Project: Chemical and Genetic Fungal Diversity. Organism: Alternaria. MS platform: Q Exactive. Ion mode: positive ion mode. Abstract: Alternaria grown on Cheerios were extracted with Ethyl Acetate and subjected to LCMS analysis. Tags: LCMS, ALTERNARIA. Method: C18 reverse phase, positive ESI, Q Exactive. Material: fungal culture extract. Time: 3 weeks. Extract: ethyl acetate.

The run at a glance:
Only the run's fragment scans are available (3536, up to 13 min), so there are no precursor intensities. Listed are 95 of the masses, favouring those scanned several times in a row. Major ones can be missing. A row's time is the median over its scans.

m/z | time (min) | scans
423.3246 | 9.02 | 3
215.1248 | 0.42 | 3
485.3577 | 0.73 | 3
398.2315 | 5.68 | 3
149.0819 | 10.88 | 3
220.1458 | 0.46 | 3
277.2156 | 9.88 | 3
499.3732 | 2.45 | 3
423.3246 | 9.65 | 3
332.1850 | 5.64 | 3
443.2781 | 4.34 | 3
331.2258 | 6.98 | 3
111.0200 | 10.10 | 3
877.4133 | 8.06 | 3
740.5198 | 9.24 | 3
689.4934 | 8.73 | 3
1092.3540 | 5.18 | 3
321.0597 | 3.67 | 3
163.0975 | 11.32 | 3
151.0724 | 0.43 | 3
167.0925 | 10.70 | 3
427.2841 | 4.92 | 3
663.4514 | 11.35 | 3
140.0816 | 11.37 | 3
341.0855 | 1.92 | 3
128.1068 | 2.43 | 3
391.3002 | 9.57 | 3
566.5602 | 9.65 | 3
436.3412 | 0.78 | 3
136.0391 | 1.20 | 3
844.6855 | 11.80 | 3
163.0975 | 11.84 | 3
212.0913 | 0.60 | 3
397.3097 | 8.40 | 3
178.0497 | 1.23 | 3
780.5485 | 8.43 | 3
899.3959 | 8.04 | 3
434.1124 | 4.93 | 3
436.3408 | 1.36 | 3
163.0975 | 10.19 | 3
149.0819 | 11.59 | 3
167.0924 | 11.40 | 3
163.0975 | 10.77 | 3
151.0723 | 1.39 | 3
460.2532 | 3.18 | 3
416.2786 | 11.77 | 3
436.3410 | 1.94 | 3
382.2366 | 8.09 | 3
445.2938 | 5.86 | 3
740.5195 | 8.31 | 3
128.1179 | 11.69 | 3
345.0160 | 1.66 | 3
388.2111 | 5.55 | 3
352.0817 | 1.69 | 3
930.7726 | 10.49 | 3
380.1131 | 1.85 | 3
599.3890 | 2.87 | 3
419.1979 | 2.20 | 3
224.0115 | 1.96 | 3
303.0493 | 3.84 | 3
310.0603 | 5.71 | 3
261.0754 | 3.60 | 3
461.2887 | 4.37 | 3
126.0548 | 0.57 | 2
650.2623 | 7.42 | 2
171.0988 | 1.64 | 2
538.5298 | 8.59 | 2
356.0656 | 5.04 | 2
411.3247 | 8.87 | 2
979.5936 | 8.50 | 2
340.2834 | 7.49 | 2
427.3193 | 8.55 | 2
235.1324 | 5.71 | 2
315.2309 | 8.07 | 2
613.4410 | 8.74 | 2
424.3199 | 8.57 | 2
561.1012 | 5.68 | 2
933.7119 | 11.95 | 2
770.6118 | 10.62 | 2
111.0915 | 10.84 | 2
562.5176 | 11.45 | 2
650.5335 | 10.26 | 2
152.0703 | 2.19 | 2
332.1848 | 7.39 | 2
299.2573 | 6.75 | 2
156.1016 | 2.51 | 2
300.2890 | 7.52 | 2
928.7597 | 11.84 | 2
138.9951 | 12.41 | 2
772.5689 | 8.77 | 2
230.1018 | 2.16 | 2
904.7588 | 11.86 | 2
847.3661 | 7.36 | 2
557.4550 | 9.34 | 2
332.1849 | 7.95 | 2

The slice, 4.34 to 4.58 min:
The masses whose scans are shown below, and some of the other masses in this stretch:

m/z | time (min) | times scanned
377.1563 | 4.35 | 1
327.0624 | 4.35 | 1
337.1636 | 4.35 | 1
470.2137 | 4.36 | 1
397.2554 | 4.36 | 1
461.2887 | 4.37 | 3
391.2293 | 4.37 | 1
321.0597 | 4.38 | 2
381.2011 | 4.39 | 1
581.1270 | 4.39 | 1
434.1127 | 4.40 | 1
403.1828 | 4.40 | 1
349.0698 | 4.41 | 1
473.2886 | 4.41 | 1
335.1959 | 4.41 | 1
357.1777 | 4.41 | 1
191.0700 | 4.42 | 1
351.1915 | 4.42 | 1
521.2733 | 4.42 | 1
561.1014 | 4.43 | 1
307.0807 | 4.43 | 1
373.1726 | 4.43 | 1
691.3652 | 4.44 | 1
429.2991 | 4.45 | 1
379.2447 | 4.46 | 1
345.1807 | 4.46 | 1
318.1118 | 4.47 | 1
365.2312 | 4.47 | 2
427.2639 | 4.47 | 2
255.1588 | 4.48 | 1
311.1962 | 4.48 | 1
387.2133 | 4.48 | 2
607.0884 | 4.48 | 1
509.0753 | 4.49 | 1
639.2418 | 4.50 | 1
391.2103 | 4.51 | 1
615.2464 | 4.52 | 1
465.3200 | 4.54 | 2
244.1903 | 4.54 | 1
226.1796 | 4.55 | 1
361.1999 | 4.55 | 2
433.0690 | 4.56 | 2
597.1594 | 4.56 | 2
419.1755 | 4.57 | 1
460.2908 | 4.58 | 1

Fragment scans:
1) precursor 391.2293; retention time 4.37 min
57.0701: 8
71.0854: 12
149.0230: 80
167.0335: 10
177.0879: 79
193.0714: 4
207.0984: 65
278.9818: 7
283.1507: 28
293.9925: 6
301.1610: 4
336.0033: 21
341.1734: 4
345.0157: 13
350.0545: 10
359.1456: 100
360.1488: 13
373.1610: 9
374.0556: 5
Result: Tentative composition C15H31N6O6+. Estimated probability 0.81. Class: Organonitrogen compounds.
Peaks: 301.1610 C11H21N6O4+ (C4H10O2 lost) | 207.0984 C8H11N6O+ | 193.0714 C8H9N4O2+ | 177.0879 C7H9N6+ | 167.0335 C8H7O4+ | 149.0230 C8H5O3+ | 71.0854 C5H11+ | 57.0701 C4H9+

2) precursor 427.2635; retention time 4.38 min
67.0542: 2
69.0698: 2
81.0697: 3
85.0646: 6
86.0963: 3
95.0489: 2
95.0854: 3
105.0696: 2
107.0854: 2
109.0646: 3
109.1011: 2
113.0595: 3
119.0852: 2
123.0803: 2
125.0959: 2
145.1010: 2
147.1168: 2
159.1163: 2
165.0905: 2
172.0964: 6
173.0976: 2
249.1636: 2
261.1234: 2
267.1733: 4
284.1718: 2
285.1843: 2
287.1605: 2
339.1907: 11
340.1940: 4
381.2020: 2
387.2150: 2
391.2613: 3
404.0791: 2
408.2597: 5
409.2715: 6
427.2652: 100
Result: By mass alone: 172.0964 C8H14NO3+, 159.1163 C12H15+, 147.1168 C11H15+, 145.1010 C11H13+, 125.0959 C8H13O+, 123.0803 C8H11O+, 119.0852 C9H11+, 113.0595 C6H9O2+, 109.1011 C8H13+, 109.0646 C7H9O+, 107.0854 C8H11+, 105.0696 C8H9+, 95.0854 C7H11+, 95.0489 C6H7O+, 86.0963 C5H12N+, 85.0646 C5H9O+, 81.0697 C6H9+, 69.0698 C5H9+, 67.0542 C5H7+.

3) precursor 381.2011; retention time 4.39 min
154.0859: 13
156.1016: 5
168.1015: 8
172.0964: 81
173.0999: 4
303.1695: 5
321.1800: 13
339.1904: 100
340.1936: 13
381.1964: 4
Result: Tentative composition C19H29N2O6+. Estimated probability 0.74.
Peaks: 339.1904 C17H27N2O5+ (C2H2O lost) | 321.1800 C17H25N2O4+ (C2H4O2 lost) | 303.1695 C17H23N2O3+ (C2H6O3 lost) | 172.0964 C8H14NO3+ | 168.1015 C9H14NO2+ | 156.1016 C8H14NO2+ | 154.0859 C8H12NO2+

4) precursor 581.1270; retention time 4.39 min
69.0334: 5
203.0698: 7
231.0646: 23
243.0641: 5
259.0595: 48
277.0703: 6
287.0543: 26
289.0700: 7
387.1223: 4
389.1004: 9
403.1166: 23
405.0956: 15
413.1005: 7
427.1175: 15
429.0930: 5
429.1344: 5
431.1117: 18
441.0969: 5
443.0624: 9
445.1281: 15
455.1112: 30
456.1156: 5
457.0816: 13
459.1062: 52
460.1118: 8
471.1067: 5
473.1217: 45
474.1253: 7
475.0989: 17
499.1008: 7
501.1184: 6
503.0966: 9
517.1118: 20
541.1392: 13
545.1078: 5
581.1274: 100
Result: Ion C29H25O13+, likely [M+H]+ of C29H24O13; structure open. Estimated probability 0.91.
Peaks: 581.1274 precursor | 545.1078 C29H21O11+ (2 H2O lost) | 517.1118 C28H21O10+ (CH2O2 + H2O lost) | 503.0966 C27H19O10+ (C2H6O3 lost) | 501.1184 C28H21O9+ (CH4O4 lost) | 499.1008 C28H19O9+ | 473.1217 C27H21O8+ | 471.1067 C27H19O8+ | 459.1062 C26H19O8+ | 455.1112 C27H19O7+ | 445.1281 C26H21O7+ | 441.0969 C26H17O7+ | 431.1117 C25H19O7+ | 427.1175 C26H19O6+ | 413.1005 C25H17O6+ | 405.0956 C23H17O7+ | 403.1166 C24H19O6+ | 389.1004 C23H17O6+ | 387.1223 C24H19O5+ | 289.0700 C15H13O6+ | 287.0543 C15H11O6+ | 277.0703 C14H13O6+ | 259.0595 C14H11O5+ | 243.0641 C14H11O4+ | 231.0646 C13H11O4+ | 203.0698 C12H11O3+ | 69.0334 C4H5O+

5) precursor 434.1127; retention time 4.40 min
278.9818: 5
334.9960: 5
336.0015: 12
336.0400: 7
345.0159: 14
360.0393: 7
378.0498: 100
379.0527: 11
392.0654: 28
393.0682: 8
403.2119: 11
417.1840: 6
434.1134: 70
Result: Tentative formulas, best first: C17H26NO8P2+ 0.17. Precursor loses C3H6 to 392.0654, C4H8 to 378.0498.

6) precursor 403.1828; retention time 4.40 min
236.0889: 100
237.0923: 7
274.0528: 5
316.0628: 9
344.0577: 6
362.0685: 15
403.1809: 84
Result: Ion formula C19H28N2NaO6+; adduct and structure open. Another ion of the same compound would help confirm this. Estimated probability 0.91.
Peaks: 403.1809 precursor | 236.0889 C10H15NNaO4+

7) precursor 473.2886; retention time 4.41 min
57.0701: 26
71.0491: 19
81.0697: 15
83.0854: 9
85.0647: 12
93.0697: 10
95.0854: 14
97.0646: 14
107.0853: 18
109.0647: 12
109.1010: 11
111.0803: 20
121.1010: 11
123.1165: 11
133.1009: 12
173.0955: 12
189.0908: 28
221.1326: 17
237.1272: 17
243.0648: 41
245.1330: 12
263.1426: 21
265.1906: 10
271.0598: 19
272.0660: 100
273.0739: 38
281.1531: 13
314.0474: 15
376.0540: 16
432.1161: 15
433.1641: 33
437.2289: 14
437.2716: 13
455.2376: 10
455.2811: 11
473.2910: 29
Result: Ion formula C28H41O6+; adduct and structure open. This scan alone may not settle the call. Estimated probability 0.93.
Peaks: 473.2910 precursor | 281.1531 C19H21O2+ | 243.0648 C14H11O4+ | 237.1272 C17H17O+ | 221.1326 C17H17+ | 189.0908 C12H13O2+ | 173.0955 C12H13O+ | 133.1009 C10H13+ | 123.1165 C9H15+ | 121.1010 C9H13+ | 111.0803 C7H11O+ | 109.1010 C8H13+ | 109.0647 C7H9O+ | 107.0853 C8H11+ | 97.0646 C6H9O+ | 95.0854 C7H11+ | 93.0697 C7H9+ | 85.0647 C5H9O+ | 83.0854 C6H11+ | 81.0697 C6H9+ | 71.0491 C4H7O+ | 57.0701 C4H9+

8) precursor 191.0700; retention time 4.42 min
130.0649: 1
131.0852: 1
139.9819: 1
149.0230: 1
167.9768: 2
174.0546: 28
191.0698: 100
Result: Ion formula C11H11O3+; adduct and structure open. This scan alone may not settle the call.

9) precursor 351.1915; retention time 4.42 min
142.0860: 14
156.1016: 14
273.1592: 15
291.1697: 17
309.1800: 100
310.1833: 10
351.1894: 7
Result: Tentative formulas, best first: C18H27N2O5+ 0.22. Precursor loses C2H2O to 309.1800, C2H4O2 to 291.1697. By mass alone: 156.1016 C8H14NO2+, 142.0860 C7H12NO2+.

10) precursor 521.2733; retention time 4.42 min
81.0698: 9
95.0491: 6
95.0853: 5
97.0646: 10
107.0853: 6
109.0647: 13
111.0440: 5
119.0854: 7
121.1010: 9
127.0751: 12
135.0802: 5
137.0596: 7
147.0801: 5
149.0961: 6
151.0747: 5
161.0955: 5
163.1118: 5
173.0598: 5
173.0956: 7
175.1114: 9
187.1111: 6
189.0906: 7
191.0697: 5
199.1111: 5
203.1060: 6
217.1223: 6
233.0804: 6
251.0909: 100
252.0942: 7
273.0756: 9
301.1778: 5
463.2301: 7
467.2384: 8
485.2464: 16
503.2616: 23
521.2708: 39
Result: Ion formula C28H41O9+; adduct and structure open. Estimated probability 0.95.
Peaks: 521.2708 precursor | 503.2616 C28H39O8+ (H2O lost) | 463.2301 C25H35O8+ (C3H6O lost) | 273.0756 C15H13O5+ | 251.0909 C13H15O5+ | 233.0804 C13H13O4+ | 217.1223 C14H17O2+ | 203.1060 C13H15O2+ | 199.1111 C14H15O+ | 191.0697 C11H11O3+ | 189.0906 C12H13O2+ | 187.1111 C13H15O+ | 175.1114 C12H15O+ | 173.0956 C12H13O+ | 173.0598 C11H9O2+ | 163.1118 C11H15O+ | 161.0955 C11H13O+ | 151.0747 C9H11O2+ | 149.0961 C10H13O+ | 147.0801 C10H11O+ | 137.0596 C8H9O2+ | 135.0802 C9H11O+ | 127.0751 C7H11O2+ | 121.1010 C9H13+ | 119.0854 C9H11+ | 111.0440 C6H7O2+ | 109.0647 C7H9O+ | 107.0853 C8H11+ | 97.0646 C6H9O+ | 95.0853 C7H11+ | 95.0491 C6H7O+ | 81.0698 C6H9+

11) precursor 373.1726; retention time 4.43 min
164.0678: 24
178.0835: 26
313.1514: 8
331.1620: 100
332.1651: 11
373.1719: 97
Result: Tentative composition C18H26N2NaO5+. Estimated probability 0.58.
Candidates for C18H26N2O5 [M+Na]+, with the chance of each: COC(=O)C(Cc1ccc(O)cc1)NC(=O)C(CC(C)C)NC(C)=O 0.06 | COc1ccc(N(CCC(=O)NCC2CCCO2)C(C)=O)c(OC)c1 0.05 | COc1ccc(N(CCNC(=O)C2CCOCC2)C(C)=O)c(OC)c1 0.04 | other 0.85
Peaks: 373.1719 precursor | 331.1620 C16H24N2NaO4+ (C2H2O lost) | 313.1514 C16H22N2NaO3+ (C2H4O2 lost) | 178.0835 C8H13NNaO2+ | 164.0678 C7H11NNaO2+

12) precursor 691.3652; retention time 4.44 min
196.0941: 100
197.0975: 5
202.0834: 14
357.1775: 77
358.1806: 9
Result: Tentative composition C36H52N4NaO8+. Estimated probability 0.67. Class: Carboxylic acids and derivatives.
Peaks: 202.0834 C10H13NNaO2+ | 196.0941 C8H15NNaO3+

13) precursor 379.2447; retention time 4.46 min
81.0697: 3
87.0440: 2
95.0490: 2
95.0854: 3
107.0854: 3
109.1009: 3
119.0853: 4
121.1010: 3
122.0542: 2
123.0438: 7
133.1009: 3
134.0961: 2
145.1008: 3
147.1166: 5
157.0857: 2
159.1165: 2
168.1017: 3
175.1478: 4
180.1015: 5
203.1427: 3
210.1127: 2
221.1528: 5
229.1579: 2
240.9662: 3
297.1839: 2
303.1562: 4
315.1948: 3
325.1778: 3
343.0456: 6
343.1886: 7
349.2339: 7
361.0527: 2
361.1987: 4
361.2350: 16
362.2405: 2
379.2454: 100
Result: Tentative composition C20H36NaO5+. Estimated probability 0.86.
Candidates for C20H36O5 [M+Na]+, with the chance of each: PGF1alpha (LMFA03010137), CCCCCC(O)C=CC1C(O)CC(O)C1CCCCCCC(=O)O 0.26 | 13,14-dihydro Prostaglandin E1, CCCCCC(O)CCC1C(O)CC(=O)C1CCCCCCC(=O)O 0.03 | other 0.71
Peaks: 379.2454 precursor | 361.2350 C20H34NaO4+ (H2O lost) | 349.2339 C19H34NaO4+ (CH2O lost) | 221.1528 C14H21O2+ | 203.1427 C14H19O+ | 175.1478 C13H19+ | 159.1165 C12H15+ | 157.0857 C8H13O3+ | 147.1166 C11H15+ | 145.1008 C11H13+ | 133.1009 C10H13+ | 123.0438 C7H7O2+ | 121.1010 C9H13+ | 119.0853 C9H11+ | 109.1009 C8H13+ | 107.0854 C8H11+ | 95.0854 C7H11+ | 95.0490 C6H7O+ | 87.0440 C4H7O2+ | 81.0697 C6H9+

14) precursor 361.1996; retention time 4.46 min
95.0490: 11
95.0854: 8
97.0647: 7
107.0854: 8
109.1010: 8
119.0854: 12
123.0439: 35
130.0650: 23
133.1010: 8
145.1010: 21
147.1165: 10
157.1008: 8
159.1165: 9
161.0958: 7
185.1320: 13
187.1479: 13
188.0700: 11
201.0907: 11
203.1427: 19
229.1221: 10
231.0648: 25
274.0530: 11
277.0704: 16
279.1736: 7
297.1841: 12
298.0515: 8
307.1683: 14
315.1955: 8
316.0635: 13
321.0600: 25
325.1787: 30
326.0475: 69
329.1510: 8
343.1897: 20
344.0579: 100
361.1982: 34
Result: Ion formula C21H29O5+; adduct and structure open.

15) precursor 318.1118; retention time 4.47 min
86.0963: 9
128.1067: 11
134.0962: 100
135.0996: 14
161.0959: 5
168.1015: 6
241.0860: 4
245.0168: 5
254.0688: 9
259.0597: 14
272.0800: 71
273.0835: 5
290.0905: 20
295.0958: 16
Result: By mass alone: 134.0962 C9H12N+, 128.1067 C7H14NO+, 86.0963 C5H12N+.

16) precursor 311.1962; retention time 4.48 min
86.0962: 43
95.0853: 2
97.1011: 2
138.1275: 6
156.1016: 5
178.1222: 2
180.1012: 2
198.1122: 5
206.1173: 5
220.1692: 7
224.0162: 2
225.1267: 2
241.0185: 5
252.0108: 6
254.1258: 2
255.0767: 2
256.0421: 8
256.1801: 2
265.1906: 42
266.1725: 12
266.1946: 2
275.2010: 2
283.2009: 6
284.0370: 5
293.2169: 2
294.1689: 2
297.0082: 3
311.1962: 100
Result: Ion C16H27N2O4+, likely [M+H]+ of C16H26N2O4; structure open. Estimated probability 0.81.
Peaks: 311.1962 precursor | 294.1689 C16H24NO4+ (NH3 lost) | 283.2009 C15H27N2O3+ (CO lost) | 265.1906 C15H25N2O2+ (CH2O2 lost) | 220.1692 C14H22NO+ (C2H5NO3 lost) | 206.1173 C12H16NO2+ | 198.1122 C10H16NO3+ | 180.1012 C10H14NO2+ | 178.1222 C11H16NO+ | 156.1016 C8H14NO2+ | 138.1275 C9H16N+ | 97.1011 C7H13+ | 95.0853 C7H11+ | 86.0962 C5H12N+

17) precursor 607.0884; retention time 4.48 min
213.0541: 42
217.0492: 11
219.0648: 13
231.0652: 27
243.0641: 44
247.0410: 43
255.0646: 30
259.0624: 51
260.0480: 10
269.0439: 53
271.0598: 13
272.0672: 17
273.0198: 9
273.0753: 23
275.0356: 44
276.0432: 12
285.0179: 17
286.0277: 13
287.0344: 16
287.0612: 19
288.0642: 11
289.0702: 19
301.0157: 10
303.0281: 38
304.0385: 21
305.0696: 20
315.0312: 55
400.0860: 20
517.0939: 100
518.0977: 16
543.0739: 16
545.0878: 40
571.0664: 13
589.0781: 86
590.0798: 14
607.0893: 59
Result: Ion C30H23O12S+, likely [M+H]+ of C30H22O12S; structure open. This scan alone may not settle the call. Estimated probability 0.70.
Peaks: 607.0893 precursor | 589.0781 C30H21O11S+ (H2O lost) | 571.0664 C30H19O10S+ (2 H2O lost) | 545.0878 C29H21O9S+ (CH2O3 lost) | 543.0739 C29H19O9S+ (CH2O2 + H2O lost) | 517.0939 C28H21O8S+ (C2H2O4 lost) | 315.0312 C16H11O5S+ | 304.0385 C15H12O5S+• | 301.0157 C15H9O5S+ | 289.0702 C15H13O6+ | 286.0277 C15H10O4S+• | 275.0356 C14H11O4S+ | 273.0753 C15H13O5+ | 272.0672 C15H12O5+• | 271.0598 C15H11O5+ | 269.0439 C15H9O5+ | 255.0646 C15H11O4+ | 247.0410 C13H11O3S+ | 243.0641 C14H11O4+ | 231.0652 C13H11O4+ | 219.0648 C12H11O4+ | 217.0492 C12H9O4+ | 213.0541 C13H9O3+

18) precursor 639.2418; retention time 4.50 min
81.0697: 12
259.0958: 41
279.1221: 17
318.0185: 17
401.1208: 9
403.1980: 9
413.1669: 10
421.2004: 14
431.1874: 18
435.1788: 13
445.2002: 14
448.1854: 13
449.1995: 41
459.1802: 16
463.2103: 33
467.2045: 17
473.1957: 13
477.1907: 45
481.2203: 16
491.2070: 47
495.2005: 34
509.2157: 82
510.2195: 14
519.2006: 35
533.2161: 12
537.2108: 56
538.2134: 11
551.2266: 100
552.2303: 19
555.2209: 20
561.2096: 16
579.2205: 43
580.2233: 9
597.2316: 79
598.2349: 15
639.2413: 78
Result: Tentatively CC(=O)OC1(C)C(=O)C2=COC3(C=C2C(=C2C(=O)C(C)(OC(C)=O)C(=O)C4=COC5(CCCC(C)O5)CC42)C1=O)CCCC(C)O3 or a related isomer (C34H38O12, [M+H]+). Estimated probability 0.65.
Candidates for C34H38O12 [M+H]+, with the chance of each: CC(=O)OC1(C)C(=O)C2=COC3(C=C2C(=C2C(=O)C(C)(OC(C)=O)C(=O)C4=COC5(CCCC(C)O5)CC42)C1=O)CCCC(C)O3 0.36 | Cochliodone H, CC(=O)OC1(C)C(=O)C2=COC(CCCC(C)O)=CC2=C(C2=C3CC4(CCCC(C)O4)OC=C3C(=O)C(C)(OC(C)=O)C2=O)C1=O 0.05 | Cochliodone E, CC(=O)OC1(C)C(=O)C2=COC(CCCC(C)O)=CC2=C(C2=C3C=C(CCCC(C)O)OC=C3C(=O)C(C)(OC(C)=O)C2=O)C1=O 0.03 | other 0.56
Peaks: 639.2413 precursor | 597.2316 C32H37O11+ (C2H2O lost) | 579.2205 C32H35O10+ (C2H4O2 lost) | 561.2096 C32H33O9+ (C2H6O3 lost) | 555.2209 C30H35O10+ (C4H4O2 lost) | 551.2266 C31H35O9+ (C3H4O3 lost) | 537.2108 C30H33O9+ | 533.2161 C31H33O8+ | 519.2006 C30H31O8+ | 509.2157 C29H33O8+ | 495.2005 C28H31O8+ | 491.2070 C29H31O7+ | 481.2203 C28H33O7+ | 477.1907 C28H29O7+ | 473.1957 C29H29O6+ | 467.2045 C27H31O7+ | 463.2103 C28H31O6+ | 459.1802 C28H27O6+ | 448.1854 C27H28O6+• | 445.2002 C28H29O5+ | 435.1788 C26H27O6+ | 421.2004 C26H29O5+ | 401.1208 C21H21O8+ | 279.1221 C15H19O5+ | 259.0958 C15H15O4+ | 81.0697 C6H9+

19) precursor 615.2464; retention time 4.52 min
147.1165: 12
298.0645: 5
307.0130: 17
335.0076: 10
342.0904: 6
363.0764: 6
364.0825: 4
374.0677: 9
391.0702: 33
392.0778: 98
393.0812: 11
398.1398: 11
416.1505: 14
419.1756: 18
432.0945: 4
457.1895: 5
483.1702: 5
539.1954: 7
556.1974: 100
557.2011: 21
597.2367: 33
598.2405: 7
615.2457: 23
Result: Tentative formulas, best first: C30H36FN4O9+ 0.88; C30H39N4O8S+ 0.10. Top candidate: [M+H]+ of C30H35FN4O9. Under C30H36FN4O9+: fragments: 597.2367 C30H34FN4O8+, 556.1974 C29H31FNO9+, 483.1702 C29H24FN2O4+, 457.1895 C28H26FN2O3+, 416.1505 C22H23FNO6+, 398.1398 C22H21FNO5+, 392.0778 C18H15FNO8+, 374.0677 C18H13FNO7+, 364.0825 C17H15FNO7+, 363.0764 C20H12FN2O4+, 147.1165 C11H15+. Precursor loses H2O to 597.2367.

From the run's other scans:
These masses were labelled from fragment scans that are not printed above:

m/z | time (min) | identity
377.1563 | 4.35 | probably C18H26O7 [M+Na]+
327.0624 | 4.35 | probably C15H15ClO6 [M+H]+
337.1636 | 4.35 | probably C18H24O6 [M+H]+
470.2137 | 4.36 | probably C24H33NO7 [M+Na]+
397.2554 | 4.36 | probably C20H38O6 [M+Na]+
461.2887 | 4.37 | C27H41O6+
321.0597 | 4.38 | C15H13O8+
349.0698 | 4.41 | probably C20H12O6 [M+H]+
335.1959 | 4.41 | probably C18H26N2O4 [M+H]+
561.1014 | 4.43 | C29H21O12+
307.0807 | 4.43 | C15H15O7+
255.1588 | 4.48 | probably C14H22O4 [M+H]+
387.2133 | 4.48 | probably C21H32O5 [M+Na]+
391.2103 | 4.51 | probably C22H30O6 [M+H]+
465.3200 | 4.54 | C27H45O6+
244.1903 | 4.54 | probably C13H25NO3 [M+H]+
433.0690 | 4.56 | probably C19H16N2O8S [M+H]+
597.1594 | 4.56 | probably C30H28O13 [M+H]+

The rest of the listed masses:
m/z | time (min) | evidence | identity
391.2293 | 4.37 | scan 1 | tentatively C15H31N6O6+
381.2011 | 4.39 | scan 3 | tentatively C19H29N2O6+
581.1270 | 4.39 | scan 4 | probably C29H24O13 [M+H]+
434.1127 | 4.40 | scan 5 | unknown
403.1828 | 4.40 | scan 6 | probably C19H28N2NaO6+
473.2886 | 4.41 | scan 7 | probably C28H41O6+
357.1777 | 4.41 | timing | probably [M+Na]+ of the molecule that gives 335.1959 (C18H26N2O4)
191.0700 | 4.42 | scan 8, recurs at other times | probably C11H11O3+ (perhaps background, or a peak's tail)
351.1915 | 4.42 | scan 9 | unknown
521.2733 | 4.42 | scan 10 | C28H41O9+
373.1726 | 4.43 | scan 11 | tentatively C18H26N2NaO5+
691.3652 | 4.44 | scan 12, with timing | probably [2M+Na]+ of the molecule that gives 335.1959 (C18H26N2O4)
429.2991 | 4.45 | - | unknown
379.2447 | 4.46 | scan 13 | tentatively C20H36NaO5+
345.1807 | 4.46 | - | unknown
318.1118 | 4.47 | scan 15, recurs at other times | unknown (perhaps background, or a peak's tail)
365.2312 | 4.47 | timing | probably [M+H]+ of the molecule that gives 387.2133 (C21H32O5)
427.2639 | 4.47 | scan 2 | unknown
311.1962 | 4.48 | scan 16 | probably C16H26N2O4 [M+H]+
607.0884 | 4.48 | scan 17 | probably C30H22O12S [M+H]+
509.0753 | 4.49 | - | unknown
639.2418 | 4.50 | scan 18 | tentatively CC(=O)OC1(C)C(=O)C2=COC3(C=C2C(=C2C(=O)C(C)(OC(C)=O)C(=O)C4=COC5(CCCC(C)O5)CC42)C1=O)CCCC(C)O3 or an isomer, C34H38O12 [M+H]+
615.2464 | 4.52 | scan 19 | unknown
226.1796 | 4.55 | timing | probably [M+H-H2O]+ of the molecule that gives 244.1903 (C13H25NO3)
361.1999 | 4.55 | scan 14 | probably C21H29O5+
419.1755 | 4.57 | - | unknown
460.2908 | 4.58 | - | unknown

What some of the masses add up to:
- At 4.41 min, 3 masses probably come from one molecule, C18H26N2O4: 335.1959 [M+H]+, 357.1777 [M+Na]+ and 691.3652 [2M+Na]+.
- At 4.48 min, 2 masses probably come from one molecule, C21H32O5: 387.2133 [M+Na]+ and 365.2312 [M+H]+.
- At 4.54 min, 2 masses probably come from one molecule, C13H25NO3: 244.1903 [M+H]+ and 226.1796 [M+H-H2O]+.